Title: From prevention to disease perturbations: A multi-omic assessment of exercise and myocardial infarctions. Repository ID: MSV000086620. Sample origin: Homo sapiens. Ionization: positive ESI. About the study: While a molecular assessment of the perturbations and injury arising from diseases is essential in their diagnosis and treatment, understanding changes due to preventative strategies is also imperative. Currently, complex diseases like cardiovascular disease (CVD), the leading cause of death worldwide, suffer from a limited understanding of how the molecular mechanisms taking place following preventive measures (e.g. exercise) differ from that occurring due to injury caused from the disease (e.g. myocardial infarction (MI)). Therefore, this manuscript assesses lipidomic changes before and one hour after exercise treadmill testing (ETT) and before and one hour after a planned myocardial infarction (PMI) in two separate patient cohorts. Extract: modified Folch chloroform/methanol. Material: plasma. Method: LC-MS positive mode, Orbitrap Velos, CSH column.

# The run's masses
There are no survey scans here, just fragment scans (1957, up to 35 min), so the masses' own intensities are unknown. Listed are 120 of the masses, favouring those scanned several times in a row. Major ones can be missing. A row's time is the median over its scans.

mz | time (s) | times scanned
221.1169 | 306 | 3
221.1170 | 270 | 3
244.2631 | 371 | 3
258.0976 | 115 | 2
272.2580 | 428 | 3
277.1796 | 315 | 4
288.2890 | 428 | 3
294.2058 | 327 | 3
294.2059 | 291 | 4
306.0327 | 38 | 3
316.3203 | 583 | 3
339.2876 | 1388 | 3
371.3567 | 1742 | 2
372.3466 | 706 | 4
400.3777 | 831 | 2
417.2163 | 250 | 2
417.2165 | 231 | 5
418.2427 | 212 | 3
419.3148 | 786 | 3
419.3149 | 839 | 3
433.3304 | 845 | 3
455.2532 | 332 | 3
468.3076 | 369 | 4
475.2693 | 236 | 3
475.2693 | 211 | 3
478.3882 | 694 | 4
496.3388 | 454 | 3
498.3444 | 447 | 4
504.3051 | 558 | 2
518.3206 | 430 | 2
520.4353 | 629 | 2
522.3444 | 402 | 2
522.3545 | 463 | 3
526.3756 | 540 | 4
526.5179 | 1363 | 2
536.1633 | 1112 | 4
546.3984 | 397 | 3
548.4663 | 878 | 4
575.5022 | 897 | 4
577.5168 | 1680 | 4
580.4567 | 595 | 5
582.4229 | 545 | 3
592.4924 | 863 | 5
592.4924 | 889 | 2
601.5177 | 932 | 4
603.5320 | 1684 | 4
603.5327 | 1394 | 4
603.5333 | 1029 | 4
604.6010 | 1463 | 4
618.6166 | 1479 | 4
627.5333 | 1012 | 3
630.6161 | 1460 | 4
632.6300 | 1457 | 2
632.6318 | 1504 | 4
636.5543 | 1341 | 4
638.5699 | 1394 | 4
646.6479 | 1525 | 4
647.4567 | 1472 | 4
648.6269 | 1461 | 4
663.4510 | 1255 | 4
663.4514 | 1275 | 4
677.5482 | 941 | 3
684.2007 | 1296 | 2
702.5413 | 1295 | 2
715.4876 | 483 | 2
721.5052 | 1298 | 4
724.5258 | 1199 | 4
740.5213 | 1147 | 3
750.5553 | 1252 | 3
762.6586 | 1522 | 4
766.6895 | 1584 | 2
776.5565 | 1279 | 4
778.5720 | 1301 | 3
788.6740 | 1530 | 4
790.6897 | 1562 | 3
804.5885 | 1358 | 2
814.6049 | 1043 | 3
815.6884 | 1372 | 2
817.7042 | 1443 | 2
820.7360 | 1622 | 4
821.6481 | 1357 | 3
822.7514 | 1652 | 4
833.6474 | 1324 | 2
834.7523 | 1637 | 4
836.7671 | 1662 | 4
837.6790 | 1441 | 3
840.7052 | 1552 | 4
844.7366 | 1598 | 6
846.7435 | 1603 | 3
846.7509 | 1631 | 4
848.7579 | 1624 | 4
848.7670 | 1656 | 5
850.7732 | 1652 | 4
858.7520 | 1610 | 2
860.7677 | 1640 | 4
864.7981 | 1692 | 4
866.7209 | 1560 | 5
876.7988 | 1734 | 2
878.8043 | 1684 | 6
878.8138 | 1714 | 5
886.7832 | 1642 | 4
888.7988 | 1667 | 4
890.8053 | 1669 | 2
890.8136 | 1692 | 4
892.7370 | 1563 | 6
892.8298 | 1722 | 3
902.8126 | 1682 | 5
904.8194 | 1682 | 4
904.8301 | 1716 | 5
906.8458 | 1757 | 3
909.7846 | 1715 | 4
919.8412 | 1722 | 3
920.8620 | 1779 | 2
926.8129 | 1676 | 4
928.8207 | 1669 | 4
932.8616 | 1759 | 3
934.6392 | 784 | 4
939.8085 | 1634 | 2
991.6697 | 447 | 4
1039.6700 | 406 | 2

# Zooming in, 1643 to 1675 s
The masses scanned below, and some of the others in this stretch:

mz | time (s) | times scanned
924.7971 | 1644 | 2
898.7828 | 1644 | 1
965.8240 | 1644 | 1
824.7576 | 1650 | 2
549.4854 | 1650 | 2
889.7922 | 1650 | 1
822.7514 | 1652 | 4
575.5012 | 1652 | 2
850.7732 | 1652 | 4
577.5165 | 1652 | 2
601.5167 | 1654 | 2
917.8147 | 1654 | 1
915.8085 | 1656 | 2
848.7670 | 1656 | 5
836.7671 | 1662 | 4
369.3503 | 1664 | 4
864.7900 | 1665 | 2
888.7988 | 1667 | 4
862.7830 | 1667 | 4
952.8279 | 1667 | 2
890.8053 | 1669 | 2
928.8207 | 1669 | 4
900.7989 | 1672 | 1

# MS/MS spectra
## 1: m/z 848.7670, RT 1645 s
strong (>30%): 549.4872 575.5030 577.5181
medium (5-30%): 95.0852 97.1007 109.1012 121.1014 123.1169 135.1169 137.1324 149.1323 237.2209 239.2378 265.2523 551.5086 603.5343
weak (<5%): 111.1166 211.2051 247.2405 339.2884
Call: [M+NH4]+ of TG 50:2, C53H98O6 (rule-based lipid annotation). Sum composition; the individual chains are not resolved.
Assigned peaks: 95.0852 C7H11+; 97.1007 C7H13+; 109.1012 C8H13+; 111.1166 C8H15+; 121.1014 C9H13+; 123.1169 C9H15+; 135.1169 C10H15+; 137.1324 C10H17+; 149.1323 C11H17+; 237.2209 C16H29O+; 239.2378 C16H31O+; 265.2523 C18H33O+; 339.2884 C21H39O3+; 549.4872 C35H65O4+; 575.5030 C37H67O4+; 577.5181 C37H69O4+; 603.5343 C39H71O4+

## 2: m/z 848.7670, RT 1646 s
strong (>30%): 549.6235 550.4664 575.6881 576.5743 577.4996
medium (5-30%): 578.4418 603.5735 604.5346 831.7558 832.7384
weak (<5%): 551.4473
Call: Best ion formula, uncertain: C53H102NO6+.

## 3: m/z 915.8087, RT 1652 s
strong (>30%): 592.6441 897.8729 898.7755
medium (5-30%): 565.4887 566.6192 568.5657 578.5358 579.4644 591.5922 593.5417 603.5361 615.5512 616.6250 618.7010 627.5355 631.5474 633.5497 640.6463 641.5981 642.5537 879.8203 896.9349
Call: Best ion formula, uncertain: C57H107N2O6+. This ion alone may not settle the call.

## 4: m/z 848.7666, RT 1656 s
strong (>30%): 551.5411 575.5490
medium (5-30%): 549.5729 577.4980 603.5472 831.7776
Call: Composition C53H102NO6+; not identified further. A better scan would help confirm this.

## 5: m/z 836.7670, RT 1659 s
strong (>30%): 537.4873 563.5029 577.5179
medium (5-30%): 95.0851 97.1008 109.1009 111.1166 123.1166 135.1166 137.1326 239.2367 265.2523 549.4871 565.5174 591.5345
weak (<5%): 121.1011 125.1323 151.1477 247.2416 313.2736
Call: Level 3: TG 49:1 | C52H98O6 | [M+NH4]+. Sum composition; the individual chains are not resolved.
Assigned peaks: 95.0851 C7H11+; 97.1008 C7H13+; 109.1009 C8H13+; 111.1166 C8H15+; 121.1011 C9H13+; 123.1166 C9H15+; 135.1166 C10H15+; 137.1326 C10H17+; 239.2367 C16H31O+; 247.2416 C18H31+; 265.2523 C18H33O+; 537.4873 C34H65O4+; 549.4871 C35H65O4+; 563.5029 C36H67O4+; 565.5174 C36H69O4+; 577.5179 C37H69O4+; 591.5345 C38H71O4+

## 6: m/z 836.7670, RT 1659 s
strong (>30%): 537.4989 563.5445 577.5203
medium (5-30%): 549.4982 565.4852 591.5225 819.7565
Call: Composition C52H102NO6+; not identified further.

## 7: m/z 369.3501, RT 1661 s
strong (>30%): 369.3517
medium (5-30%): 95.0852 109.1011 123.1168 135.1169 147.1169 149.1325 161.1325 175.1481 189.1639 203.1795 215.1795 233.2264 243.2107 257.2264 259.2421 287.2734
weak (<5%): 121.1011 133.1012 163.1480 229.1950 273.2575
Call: Composition C27H45+; not identified further. Class: Steroids and steroid derivatives.
Assigned peaks: 95.0852 C7H11+; 109.1011 C8H13+; 121.1011 C9H13+; 123.1168 C9H15+; 133.1012 C10H13+; 135.1169 C10H15+; 147.1169 C11H15+; 149.1325 C11H17+; 161.1325 C12H17+; 163.1480 C12H19+; 175.1481 C13H19+; 189.1639 C14H21+; 203.1795 C15H23+; 215.1795 C16H23+; 229.1950 C17H25+; 233.2264 C17H29+; 243.2107 C18H27+; 257.2264 C19H29+; 259.2421 C19H31+; 273.2575 C20H33+ loss of C7H12; 287.2734 C21H35+ loss of C6H10; 369.3517 precursor

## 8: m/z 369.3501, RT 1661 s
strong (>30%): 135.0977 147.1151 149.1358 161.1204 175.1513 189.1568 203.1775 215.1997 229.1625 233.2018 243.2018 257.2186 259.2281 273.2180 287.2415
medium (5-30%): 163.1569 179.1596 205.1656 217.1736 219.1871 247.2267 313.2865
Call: Composition C27H45+; not identified further. A better scan would help confirm this. Some main peaks are unassigned, so the spectrum may be mixed.

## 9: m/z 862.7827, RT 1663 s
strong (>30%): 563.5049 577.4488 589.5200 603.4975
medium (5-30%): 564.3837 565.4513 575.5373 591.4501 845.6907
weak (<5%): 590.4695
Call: C54H104NO6+; most likely C54H100O6 as [M+NH4]+. No structure assigned.
Assigned peaks: 563.5049 C36H67O4+; 575.5373 C38H71O3+; 589.5200 C38H69O4+

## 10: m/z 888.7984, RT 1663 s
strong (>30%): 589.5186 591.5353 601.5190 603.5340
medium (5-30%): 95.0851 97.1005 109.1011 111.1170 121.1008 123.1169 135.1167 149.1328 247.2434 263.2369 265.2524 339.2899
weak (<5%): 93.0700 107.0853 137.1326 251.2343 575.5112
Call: [M+NH4]+ of TG 53:3, C56H102O6 (rule-based lipid annotation).
Assigned peaks: 95.0851 C7H11+; 97.1005 C7H13+; 107.0853 C8H11+; 109.1011 C8H13+; 111.1170 C8H15+; 121.1008 C9H13+; 123.1169 C9H15+; 135.1167 C10H15+; 137.1326 C10H17+; 149.1328 C11H17+; 263.2369 C18H31O+; 265.2524 C18H33O+; 339.2899 C21H39O3+; 589.5186 C38H69O4+; 591.5353 C38H71O4+; 601.5190 C39H69O4+; 603.5340 C39H71O4+

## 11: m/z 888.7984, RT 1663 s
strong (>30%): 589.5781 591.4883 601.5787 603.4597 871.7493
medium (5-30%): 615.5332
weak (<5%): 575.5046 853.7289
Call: Best ion formula, uncertain: C56H106NO6+.
Assigned peaks: 575.5046 C37H67O4+; 615.5332 C40H71O4+

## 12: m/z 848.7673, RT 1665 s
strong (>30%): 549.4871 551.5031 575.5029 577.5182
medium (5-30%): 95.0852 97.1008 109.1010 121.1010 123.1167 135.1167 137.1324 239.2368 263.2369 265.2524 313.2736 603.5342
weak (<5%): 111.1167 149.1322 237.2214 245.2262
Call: Lipid: TG 50:2 (C53H98O6, [M+NH4]+). Only the total of carbons and double bonds is known.
Assigned peaks: 95.0852 C7H11+; 97.1008 C7H13+; 109.1010 C8H13+; 121.1010 C9H13+; 123.1167 C9H15+; 135.1167 C10H15+; 137.1324 C10H17+; 239.2368 C16H31O+; 263.2369 C18H31O+; 265.2524 C18H33O+; 313.2736 C19H37O3+; 549.4871 C35H65O4+; 551.5031 C35H67O4+; 575.5029 C37H67O4+; 577.5182 C37H69O4+; 603.5342 C39H71O4+

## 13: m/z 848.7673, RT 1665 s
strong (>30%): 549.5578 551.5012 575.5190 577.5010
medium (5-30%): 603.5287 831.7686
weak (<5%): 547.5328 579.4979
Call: Best ion formula, uncertain: C53H102NO6+. A better scan would help confirm this.
Assigned peaks: 549.5578 C37H73O2+; 551.5012 C35H67O4+; 831.7686 C53H101NO5+•

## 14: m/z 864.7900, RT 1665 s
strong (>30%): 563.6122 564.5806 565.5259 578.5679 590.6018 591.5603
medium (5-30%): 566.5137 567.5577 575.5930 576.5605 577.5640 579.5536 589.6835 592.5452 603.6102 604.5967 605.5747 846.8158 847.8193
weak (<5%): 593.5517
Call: Best ion formula, uncertain: C54H104NO6+. The selected precursor is its M+2 isotope peak.

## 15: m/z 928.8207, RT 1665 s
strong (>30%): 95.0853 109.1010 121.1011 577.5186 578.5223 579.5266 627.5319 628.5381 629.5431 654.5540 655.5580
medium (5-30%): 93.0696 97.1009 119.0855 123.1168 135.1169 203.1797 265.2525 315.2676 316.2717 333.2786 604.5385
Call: Composition C59H108NO6+; not identified further. The selected precursor is its M+2 isotope peak.

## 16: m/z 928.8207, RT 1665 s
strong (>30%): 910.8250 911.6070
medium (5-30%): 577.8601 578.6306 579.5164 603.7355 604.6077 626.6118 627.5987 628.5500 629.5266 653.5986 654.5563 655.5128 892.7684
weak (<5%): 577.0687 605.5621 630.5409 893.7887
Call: Best ion formula, uncertain: C59H108NO6+. The selected precursor is its M+2 isotope peak.

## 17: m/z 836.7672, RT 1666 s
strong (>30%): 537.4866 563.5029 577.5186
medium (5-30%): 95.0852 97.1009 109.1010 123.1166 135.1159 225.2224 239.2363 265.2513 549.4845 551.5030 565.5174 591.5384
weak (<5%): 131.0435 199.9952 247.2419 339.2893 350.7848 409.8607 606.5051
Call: triacylglycerol; TG 49:1; C52H98O6; [M+NH4]+.
Assigned peaks: 95.0852 C7H11+; 97.1009 C7H13+; 109.1010 C8H13+; 123.1166 C9H15+; 135.1159 C10H15+; 239.2363 C16H31O+; 247.2419 C18H31+; 265.2513 C18H33O+; 537.4866 C34H65O4+; 549.4845 C35H65O4+; 551.5030 C35H67O4+; 563.5029 C36H67O4+; 565.5174 C36H69O4+; 577.5186 C37H69O4+

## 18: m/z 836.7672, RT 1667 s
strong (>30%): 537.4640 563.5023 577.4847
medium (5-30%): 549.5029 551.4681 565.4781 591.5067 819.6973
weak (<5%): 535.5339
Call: C52H102NO6+; most likely C52H98O6 as [M+NH4]+. No structure assigned. Some main peaks are unassigned, so the spectrum may be mixed.

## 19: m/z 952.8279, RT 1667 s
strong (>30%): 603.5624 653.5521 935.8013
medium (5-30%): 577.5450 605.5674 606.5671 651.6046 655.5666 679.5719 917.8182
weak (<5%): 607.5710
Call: C61H110NO6+; most likely C61H106O6 as [M+NH4]+. No structure assigned. A better scan would help confirm this.
Assigned peaks: 651.6046 C45H79O2+; 653.5521 C43H73O4+; 655.5666 C43H75O4+; 679.5719 C41H77NO6+•; 935.8013 C61H107O6+ loss of NH3

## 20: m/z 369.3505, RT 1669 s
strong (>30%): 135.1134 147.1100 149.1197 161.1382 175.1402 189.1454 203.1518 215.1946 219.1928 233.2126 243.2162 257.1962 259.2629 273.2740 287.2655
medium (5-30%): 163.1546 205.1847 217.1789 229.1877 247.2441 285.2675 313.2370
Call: Best ion formula, uncertain: C27H45+. A better scan would help confirm this. Some main peaks are unassigned, so the spectrum may be mixed.

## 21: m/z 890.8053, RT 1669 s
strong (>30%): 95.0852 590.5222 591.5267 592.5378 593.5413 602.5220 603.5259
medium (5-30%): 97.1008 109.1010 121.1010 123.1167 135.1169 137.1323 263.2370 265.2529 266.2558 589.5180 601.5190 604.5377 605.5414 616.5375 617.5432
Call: Best ion formula, uncertain: C56H106NO6+. The selected precursor is its M+2 isotope peak.

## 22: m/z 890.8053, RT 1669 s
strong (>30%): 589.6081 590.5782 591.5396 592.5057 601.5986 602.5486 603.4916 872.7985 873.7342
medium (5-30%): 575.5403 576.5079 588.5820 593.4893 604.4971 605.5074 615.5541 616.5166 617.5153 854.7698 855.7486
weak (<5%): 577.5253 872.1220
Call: Best ion formula, uncertain: C56H106NO6+. The selected precursor is its M+2 isotope peak.

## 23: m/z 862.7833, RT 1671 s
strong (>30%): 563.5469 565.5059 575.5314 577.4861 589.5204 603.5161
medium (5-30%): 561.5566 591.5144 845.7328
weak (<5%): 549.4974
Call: Composition C54H104NO6+; not identified further.

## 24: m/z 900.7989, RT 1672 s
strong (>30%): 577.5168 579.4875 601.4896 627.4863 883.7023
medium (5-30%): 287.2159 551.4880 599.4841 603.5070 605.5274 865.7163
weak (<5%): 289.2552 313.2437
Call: Composition C57H106NO6+; not identified further. Some main peaks are unassigned, so the spectrum may be mixed.

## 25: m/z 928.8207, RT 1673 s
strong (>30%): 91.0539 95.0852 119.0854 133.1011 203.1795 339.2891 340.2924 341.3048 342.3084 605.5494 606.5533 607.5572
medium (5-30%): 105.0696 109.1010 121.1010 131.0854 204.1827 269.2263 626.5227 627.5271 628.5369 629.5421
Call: Composition C59H108NO6+; not identified further. The selected precursor is its M+2 isotope peak.

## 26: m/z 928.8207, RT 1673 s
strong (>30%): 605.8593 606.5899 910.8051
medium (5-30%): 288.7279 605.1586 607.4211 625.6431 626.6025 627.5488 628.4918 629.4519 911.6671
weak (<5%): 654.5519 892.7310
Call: Best ion formula, uncertain: C59H108NO6+. The selected precursor is its M+2 isotope peak.

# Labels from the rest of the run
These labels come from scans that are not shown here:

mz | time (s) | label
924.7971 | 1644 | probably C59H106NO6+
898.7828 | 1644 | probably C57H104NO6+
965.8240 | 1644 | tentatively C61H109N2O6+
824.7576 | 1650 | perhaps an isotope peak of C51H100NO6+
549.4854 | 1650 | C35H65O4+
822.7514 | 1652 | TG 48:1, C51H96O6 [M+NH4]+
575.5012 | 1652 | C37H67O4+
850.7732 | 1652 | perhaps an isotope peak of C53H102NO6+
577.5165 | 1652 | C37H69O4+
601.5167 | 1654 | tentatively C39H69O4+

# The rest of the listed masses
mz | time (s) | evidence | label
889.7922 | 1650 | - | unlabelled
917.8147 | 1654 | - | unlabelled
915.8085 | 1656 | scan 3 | tentatively C57H107N2O6+
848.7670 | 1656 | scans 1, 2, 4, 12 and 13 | TG 50:2, C53H98O6 [M+NH4]+
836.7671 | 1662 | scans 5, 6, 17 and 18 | TG 49:1, C52H98O6 [M+NH4]+
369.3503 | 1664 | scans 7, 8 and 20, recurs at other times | C27H45+ (perhaps background, or a peak's tail)
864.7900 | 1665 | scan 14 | perhaps an isotope peak of C54H104NO6+
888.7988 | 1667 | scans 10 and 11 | TG 53:3, C56H102O6 [M+NH4]+
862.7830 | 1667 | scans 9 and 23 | probably C54H100O6 [M+NH4]+
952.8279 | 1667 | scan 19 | probably C61H106O6 [M+NH4]+
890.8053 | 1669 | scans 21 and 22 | perhaps an isotope peak of C56H106NO6+
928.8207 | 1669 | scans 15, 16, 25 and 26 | perhaps an isotope peak of C59H108NO6+
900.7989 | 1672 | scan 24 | probably C57H106NO6+ (the spectrum may be mixed)